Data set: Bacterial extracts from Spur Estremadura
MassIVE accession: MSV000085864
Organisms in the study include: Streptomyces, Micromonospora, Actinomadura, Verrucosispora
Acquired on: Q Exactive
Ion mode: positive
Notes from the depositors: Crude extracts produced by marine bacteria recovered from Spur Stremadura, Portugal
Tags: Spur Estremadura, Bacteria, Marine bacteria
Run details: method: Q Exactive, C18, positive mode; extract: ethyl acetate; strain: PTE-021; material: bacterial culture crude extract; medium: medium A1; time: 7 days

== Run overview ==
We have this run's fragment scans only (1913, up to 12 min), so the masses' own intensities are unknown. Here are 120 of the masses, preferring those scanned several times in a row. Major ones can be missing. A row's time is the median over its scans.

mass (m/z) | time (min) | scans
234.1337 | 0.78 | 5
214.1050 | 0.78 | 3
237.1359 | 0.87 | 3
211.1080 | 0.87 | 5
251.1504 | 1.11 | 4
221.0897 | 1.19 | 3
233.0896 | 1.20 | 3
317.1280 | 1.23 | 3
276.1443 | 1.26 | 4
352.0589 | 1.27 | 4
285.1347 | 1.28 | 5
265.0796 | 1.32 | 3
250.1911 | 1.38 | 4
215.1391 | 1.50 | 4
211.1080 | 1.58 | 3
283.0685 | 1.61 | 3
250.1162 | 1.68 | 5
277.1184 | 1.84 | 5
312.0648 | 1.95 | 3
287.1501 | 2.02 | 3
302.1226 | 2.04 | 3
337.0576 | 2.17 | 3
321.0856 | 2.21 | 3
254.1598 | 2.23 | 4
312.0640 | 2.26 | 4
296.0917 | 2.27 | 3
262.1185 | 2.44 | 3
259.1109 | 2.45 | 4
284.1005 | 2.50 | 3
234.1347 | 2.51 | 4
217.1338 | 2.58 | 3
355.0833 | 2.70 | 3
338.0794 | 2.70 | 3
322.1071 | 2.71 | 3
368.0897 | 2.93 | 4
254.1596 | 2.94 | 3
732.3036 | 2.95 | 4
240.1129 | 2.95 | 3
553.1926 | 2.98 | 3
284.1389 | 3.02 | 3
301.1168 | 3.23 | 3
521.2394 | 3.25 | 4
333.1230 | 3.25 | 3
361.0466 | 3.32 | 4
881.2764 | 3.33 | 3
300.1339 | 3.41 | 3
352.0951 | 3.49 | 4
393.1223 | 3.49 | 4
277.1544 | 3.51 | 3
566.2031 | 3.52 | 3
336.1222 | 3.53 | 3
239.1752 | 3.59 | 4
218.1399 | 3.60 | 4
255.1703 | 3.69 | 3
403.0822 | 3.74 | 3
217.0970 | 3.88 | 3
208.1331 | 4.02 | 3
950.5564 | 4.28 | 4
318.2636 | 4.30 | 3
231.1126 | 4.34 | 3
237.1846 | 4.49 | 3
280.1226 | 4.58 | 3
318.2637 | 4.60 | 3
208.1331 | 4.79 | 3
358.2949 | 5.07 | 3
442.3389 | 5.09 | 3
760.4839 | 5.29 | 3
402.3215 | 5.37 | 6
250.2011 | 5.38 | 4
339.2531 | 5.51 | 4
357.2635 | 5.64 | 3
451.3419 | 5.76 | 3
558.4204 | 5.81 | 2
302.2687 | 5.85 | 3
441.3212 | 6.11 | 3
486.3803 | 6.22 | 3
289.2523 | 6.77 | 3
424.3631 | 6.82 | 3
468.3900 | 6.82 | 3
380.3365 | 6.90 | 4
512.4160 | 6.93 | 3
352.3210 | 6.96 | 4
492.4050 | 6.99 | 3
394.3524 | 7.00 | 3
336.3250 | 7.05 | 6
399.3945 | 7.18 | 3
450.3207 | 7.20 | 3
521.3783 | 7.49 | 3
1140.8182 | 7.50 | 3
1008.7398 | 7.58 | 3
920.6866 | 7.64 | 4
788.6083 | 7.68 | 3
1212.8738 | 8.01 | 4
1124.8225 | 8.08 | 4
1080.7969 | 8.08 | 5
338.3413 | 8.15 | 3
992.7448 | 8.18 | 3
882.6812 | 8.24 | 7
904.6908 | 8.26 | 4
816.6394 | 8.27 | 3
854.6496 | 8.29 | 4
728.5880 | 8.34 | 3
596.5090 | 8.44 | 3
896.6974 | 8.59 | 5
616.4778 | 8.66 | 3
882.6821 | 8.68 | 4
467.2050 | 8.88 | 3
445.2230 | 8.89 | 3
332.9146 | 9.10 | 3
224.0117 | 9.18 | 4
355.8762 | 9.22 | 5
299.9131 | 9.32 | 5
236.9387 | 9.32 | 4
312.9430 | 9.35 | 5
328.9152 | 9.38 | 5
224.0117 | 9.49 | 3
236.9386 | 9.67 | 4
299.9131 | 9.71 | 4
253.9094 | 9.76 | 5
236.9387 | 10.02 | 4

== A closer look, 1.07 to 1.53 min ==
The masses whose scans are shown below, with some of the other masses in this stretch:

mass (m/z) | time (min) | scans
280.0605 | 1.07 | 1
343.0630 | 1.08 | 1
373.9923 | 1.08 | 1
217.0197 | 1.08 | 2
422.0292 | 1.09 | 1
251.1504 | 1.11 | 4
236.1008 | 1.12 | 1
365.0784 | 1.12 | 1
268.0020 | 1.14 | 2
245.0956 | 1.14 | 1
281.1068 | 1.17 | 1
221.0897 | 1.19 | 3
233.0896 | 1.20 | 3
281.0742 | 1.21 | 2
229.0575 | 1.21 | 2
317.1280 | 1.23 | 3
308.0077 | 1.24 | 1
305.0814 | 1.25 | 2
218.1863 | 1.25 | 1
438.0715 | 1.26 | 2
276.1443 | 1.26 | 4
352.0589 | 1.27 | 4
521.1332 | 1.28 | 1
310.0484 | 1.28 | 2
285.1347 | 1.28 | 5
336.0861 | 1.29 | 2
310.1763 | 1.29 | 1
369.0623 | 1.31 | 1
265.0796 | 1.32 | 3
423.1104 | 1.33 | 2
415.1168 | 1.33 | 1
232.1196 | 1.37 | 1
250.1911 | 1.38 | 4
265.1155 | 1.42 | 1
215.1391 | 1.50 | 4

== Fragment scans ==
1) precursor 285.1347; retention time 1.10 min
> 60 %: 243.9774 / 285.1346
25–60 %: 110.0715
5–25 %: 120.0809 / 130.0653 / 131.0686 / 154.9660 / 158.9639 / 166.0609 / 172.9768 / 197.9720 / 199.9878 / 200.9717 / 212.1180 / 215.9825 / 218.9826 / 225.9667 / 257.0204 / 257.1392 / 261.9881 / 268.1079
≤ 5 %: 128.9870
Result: Ion formula C15H17N4O2+; adduct and structure open. This scan alone may not settle the call.

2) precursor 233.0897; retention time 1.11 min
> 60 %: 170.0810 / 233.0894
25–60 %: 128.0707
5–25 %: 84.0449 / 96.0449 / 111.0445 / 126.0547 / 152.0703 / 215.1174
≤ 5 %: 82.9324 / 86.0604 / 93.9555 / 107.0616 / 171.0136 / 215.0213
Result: Tentative composition C10H14N2NaO3+. Another ion of the same compound would help confirm this.
Fragment ions:
84.0449 = C4H6NO+
86.0604 = C4H8NO+
96.0449 = C5H6NO+
111.0445 = C6H7O2+
126.0547 = C6H8NO2+
128.0707 = C6H10NO2+
152.0703 = C8H10NO2+ (C2H4NNaO lost)
170.0810 = C8H12NO3+ (C2H2NNa lost)
233.0894 = precursor

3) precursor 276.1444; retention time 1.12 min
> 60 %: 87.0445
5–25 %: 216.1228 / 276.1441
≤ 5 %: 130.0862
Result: [M+H]+ of C12H21NO6, probably 2-[bis(2-acetyloxyethyl)amino]ethyl acetate, CC(=O)OCCN(CCOC(C)=O)CCOC(C)=O. Class: Carboxylic acids and derivatives.
Structure candidates for C12H21NO6 [M+H]+, most likely first:
2-[bis(2-acetyloxyethyl)amino]ethyl acetate, CC(=O)OCCN(CCOC(C)=O)CCOC(C)=O (76%)
none of these (24%)
Fragment ions:
87.0445 = C4H7O2+ (*CCOC(C)=O)
216.1228 = C10H18NO4+ (*CCN(CCOC(C)=O)CCOC(C)=O)
276.1441 = precursor

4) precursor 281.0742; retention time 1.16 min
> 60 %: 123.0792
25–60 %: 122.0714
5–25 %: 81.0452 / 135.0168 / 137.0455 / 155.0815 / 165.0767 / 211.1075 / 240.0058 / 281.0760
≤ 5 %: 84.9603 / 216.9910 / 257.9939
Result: Low-mass fragments fit 155.0815 C7H11N2O2+, 122.0714 C6H8N3+, 81.0452 C4H5N2+.

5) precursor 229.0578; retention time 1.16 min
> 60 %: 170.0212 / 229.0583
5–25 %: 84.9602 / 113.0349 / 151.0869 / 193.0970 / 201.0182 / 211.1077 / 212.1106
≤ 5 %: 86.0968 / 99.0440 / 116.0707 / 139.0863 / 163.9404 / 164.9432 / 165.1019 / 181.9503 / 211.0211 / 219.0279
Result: Low-mass fragments fit 113.0349 C4H5N2O2+.

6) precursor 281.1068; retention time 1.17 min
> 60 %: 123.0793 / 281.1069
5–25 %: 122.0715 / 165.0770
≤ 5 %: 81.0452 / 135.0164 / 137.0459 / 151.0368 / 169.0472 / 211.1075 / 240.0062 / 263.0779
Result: Tentatively Cc1ncc(Cn2c(C)c(CCO)sc2=O)c(N)n1 (C12H16N4O2S, [M+H]+).
Structure candidates for C12H16N4O2S [M+H]+, most likely first:
Cc1ncc(Cn2c(C)c(CCO)sc2=O)c(N)n1 (64%)
none of these (36%)
Fragment ions:
81.0452 = C4H5N2+
122.0715 = C6H8N3+
123.0793 = C6H9N3+•
137.0459 = C5H5N4O+
165.0770 = C7H9N4O+
281.1069 = precursor

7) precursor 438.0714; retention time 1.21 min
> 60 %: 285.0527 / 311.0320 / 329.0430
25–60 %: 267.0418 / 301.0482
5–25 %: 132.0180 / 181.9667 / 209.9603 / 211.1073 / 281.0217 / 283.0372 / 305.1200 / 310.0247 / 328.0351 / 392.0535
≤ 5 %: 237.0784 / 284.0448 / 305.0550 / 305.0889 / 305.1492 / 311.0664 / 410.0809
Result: Unknown.

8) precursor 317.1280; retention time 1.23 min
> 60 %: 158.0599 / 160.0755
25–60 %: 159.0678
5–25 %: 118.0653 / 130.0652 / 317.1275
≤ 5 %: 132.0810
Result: Ion formula C20H17N2O2+; adduct and structure open.
Structure candidates for C20H16N2O2 [M+H]+, most likely first:
Oc1ccc2ccccc2c1NNc1c(O)ccc2ccccc12 (in silico) (13%)
5-[2-(8-hydroxyquinolin-5-yl)ethyl]quinolin-8-ol, Oc1ccc(CCc2ccc(O)c3ncccc23)c2cccnc12 (9%)
none of these (78%)
Fragment ions:
118.0653 = C8H8N+
130.0652 = C9H8N+
132.0810 = C9H10N+
158.0599 = C10H8NO+
159.0678 = C10H9NO+•
160.0755 = C10H10NO+
317.1275 = precursor

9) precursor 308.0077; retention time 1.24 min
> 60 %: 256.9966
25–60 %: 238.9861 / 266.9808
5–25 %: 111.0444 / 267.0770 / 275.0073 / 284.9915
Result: Candidate ion formulas, none certain: C9H10NO9S+, score 0.11. Low-mass fragments fit 111.0444 C6H7O2+.

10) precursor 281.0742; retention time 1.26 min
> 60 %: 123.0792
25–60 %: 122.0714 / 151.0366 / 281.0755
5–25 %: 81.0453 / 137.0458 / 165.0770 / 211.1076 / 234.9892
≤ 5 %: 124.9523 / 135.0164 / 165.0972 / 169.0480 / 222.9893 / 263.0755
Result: Low-mass fragments fit 137.0458 C5H5N4O+, 122.0714 C6H8N3+, 81.0453 C4H5N2+.

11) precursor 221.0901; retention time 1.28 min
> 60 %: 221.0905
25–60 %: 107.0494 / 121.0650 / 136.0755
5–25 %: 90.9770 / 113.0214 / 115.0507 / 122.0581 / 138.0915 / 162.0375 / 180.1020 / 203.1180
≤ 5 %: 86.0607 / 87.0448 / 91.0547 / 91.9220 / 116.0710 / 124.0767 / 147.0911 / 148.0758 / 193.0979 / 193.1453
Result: Low-mass fragments fit 138.0915 C8H12NO+, 121.0650 C8H9O+, 116.0710 C5H10NO2+, 115.0507 C4H7N2O2+, 107.0494 C7H7O+, 86.0607 C4H8NO+.

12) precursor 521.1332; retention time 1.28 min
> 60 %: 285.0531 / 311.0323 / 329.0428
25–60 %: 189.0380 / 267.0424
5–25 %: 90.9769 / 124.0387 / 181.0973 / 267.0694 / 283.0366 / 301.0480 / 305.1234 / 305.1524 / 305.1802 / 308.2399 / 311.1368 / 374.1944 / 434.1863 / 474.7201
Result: Candidate ion formulas, none certain: C22H25N4O9S+, score 0.14.

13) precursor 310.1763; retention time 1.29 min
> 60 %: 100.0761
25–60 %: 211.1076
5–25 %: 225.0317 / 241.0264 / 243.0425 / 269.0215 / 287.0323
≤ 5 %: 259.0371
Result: Tentative composition C15H24N3O4+.
Fragment ions:
100.0761 = C5H10NO+
211.1076 = C10H15N2O3+ (C5H9NO lost)

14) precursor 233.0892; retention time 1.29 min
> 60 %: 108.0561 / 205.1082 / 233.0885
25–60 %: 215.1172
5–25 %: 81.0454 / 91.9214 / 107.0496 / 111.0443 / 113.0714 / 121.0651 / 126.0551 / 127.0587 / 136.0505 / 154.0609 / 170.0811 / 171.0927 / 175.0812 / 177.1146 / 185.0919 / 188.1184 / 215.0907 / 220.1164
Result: C10H14N2NaO3+; most likely C10H14N2O3 as [M+Na]+. No structure assigned. Another ion of the same compound would help confirm this.
Fragment ions:
81.0454 = C4H5N2+
107.0496 = C7H7O+
108.0561 = C7H8O+•
111.0443 = C6H7O2+
113.0714 = C5H9N2O+
121.0651 = C8H9O+
126.0551 = C6H8NO2+
170.0811 = C8H12NO3+ (C2H2NNa lost)
185.0919 = C8H13N2O3+ (C2HNa lost)
233.0885 = precursor

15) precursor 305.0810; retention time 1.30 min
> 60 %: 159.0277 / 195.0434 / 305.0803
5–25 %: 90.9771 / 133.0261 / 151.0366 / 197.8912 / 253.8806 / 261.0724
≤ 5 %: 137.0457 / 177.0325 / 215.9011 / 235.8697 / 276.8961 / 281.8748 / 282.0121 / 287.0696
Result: Tentative composition C19H13O4+.

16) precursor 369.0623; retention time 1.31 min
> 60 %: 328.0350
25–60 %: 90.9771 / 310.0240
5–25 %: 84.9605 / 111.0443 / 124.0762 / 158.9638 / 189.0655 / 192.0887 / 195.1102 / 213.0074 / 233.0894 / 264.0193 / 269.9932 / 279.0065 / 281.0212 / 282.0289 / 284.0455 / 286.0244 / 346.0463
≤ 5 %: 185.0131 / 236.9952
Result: Low-mass fragments fit 124.0762 C7H10NO+, 111.0443 C6H7O2+.

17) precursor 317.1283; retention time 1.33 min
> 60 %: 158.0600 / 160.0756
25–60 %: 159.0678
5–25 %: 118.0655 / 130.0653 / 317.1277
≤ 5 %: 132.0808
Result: Ion formula C20H17N2O2+; adduct and structure open.
Structure candidates for C20H16N2O2 [M+H]+, most likely first:
Oc1ccc2ccccc2c1NNc1c(O)ccc2ccccc12 (in silico) (13%)
5-[2-(8-hydroxyquinolin-5-yl)ethyl]quinolin-8-ol, Oc1ccc(CCc2ccc(O)c3ncccc23)c2cccnc12 (9%)
none of these (78%)
Fragment ions:
118.0655 = C8H8N+
130.0653 = C9H8N+
132.0808 = C9H10N+
158.0600 = C10H8NO+
159.0678 = C10H9NO+•
160.0756 = C10H10NO+
317.1277 = precursor

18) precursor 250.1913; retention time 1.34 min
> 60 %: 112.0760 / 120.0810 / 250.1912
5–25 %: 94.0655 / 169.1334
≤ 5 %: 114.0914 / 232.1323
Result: Ion formula C14H24N3O+; adduct and structure open.
Fragment ions:
94.0655 = C6H8N+
112.0760 = C6H10NO+
120.0810 = C8H10N+
169.1334 = C9H17N2O+ (C5H7N lost)
250.1912 = precursor

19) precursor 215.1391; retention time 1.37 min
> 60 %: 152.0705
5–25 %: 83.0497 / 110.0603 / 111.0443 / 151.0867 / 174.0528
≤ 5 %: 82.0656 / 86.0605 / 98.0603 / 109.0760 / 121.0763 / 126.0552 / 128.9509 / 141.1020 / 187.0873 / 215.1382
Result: Ion formula C10H19N2O3+; adduct and structure open.
Fragment ions:
83.0497 = C5H7O+
86.0605 = C4H8NO+
110.0603 = C6H8NO+
111.0443 = C6H7O2+
141.1020 = C7H13N2O+ (C3H6O2 lost)
151.0867 = C8H11N2O+
152.0705 = C8H10NO2+
215.1382 = precursor

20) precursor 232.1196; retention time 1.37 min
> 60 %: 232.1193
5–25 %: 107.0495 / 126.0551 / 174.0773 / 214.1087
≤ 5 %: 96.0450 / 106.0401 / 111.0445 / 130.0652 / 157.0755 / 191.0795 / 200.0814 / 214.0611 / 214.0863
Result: Neutral losses: H2O to 214.1087. Low-mass fragments fit 157.0755 C10H9N2+, 126.0551 C6H8NO2+, 96.0450 C5H6NO+.

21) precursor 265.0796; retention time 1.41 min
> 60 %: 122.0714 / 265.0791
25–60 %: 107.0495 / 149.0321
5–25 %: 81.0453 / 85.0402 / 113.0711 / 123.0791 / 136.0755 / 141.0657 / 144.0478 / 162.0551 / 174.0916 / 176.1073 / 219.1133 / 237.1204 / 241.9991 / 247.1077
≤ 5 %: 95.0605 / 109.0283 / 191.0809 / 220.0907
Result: Tentative composition C10H14N2NaO5+. This spectrum alone may not be enough to confirm it.
Structure candidates for C10H14N2O5 [M+Na]+, most likely first:
Thymidine, Cc1cn(C2CC(O)C(CO)O2)c(=O)[nH]c1=O (49%)
Cc1cn(C2OCC(O)C2CO)c(=O)nc1O (3%)
none of these (48%)
Fragment ions:
81.0453 = C4H5N2+
85.0402 = C3H5N2O+
107.0495 = C7H7O+
109.0283 = C6H5O2+
113.0711 = C5H9N2O+
136.0755 = C8H10NO+
141.0657 = C6H9N2O2+
149.0321 = C5H6N2NaO2+
162.0551 = C9H8NO2+
191.0809 = C10H11N2O2+
265.0791 = precursor

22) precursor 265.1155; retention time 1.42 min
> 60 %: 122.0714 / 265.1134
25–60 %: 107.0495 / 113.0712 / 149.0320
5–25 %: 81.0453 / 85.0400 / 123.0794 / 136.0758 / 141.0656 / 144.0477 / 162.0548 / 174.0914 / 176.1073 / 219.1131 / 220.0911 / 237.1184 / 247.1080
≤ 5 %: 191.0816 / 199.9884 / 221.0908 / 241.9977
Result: Low-mass fragments fit 141.0656 C6H9N2O2+, 136.0758 C8H10NO+, 122.0714 C6H8N3+, 113.0712 C5H9N2O+, 107.0495 C7H7O+, 85.0400 C3H5N2O+, 81.0453 C4H5N2+. Possible markers: 136.0758 (tyrosine immonium).

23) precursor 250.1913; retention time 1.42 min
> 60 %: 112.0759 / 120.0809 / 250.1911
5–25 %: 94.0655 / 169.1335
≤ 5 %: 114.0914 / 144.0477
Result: Ion formula C14H24N3O+; adduct and structure open.
Fragment ions:
94.0655 = C6H8N+
112.0759 = C6H10NO+
120.0809 = C8H10N+
169.1335 = C9H17N2O+ (C5H7N lost)
250.1911 = precursor

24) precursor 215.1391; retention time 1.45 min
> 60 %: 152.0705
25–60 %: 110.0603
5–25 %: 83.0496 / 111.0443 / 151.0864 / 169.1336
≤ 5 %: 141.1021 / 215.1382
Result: Ion formula C10H19N2O3+; adduct and structure open.
Fragment ions:
83.0496 = C5H7O+
110.0603 = C6H8NO+
111.0443 = C6H7O2+
151.0864 = C8H11N2O+
152.0705 = C8H10NO2+
169.1336 = C9H17N2O+ (CH2O2 lost)
215.1382 = precursor

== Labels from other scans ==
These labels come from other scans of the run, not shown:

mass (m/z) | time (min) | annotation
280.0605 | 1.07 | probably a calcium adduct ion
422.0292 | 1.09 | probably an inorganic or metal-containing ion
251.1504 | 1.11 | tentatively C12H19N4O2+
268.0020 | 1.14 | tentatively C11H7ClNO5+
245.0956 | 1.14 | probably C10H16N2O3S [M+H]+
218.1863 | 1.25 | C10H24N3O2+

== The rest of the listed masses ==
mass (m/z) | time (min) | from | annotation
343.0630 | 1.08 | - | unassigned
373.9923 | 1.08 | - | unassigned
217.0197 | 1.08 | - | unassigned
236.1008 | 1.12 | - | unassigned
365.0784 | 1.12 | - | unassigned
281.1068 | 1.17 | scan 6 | tentatively Cc1ncc(Cn2c(C)c(CCO)sc2=O)c(N)n1, C12H16N4O2S [M+H]+
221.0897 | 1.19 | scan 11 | unassigned
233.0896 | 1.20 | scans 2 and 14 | probably C10H14N2O3 [M+Na]+
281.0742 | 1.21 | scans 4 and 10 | unassigned
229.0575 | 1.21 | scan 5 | unassigned
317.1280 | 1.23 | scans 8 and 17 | C20H17N2O2+
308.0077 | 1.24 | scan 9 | unassigned
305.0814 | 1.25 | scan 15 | tentatively C19H13O4+
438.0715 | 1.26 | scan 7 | unassigned
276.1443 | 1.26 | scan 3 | likely 2-[bis(2-acetyloxyethyl)amino]ethyl acetate, C12H21NO6 [M+H]+, usually a lab contaminant
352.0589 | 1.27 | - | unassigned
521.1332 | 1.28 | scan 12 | unassigned
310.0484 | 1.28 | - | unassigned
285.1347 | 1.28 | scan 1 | probably C15H17N4O2+
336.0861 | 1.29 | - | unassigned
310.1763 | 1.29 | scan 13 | tentatively C15H24N3O4+
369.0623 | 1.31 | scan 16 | unassigned
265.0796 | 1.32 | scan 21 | tentatively C10H14N2NaO5+
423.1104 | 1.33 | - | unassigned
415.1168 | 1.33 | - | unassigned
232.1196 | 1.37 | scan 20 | unassigned
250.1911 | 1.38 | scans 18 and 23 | C14H24N3O+
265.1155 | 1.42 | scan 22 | unassigned
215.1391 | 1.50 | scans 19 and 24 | C10H19N2O3+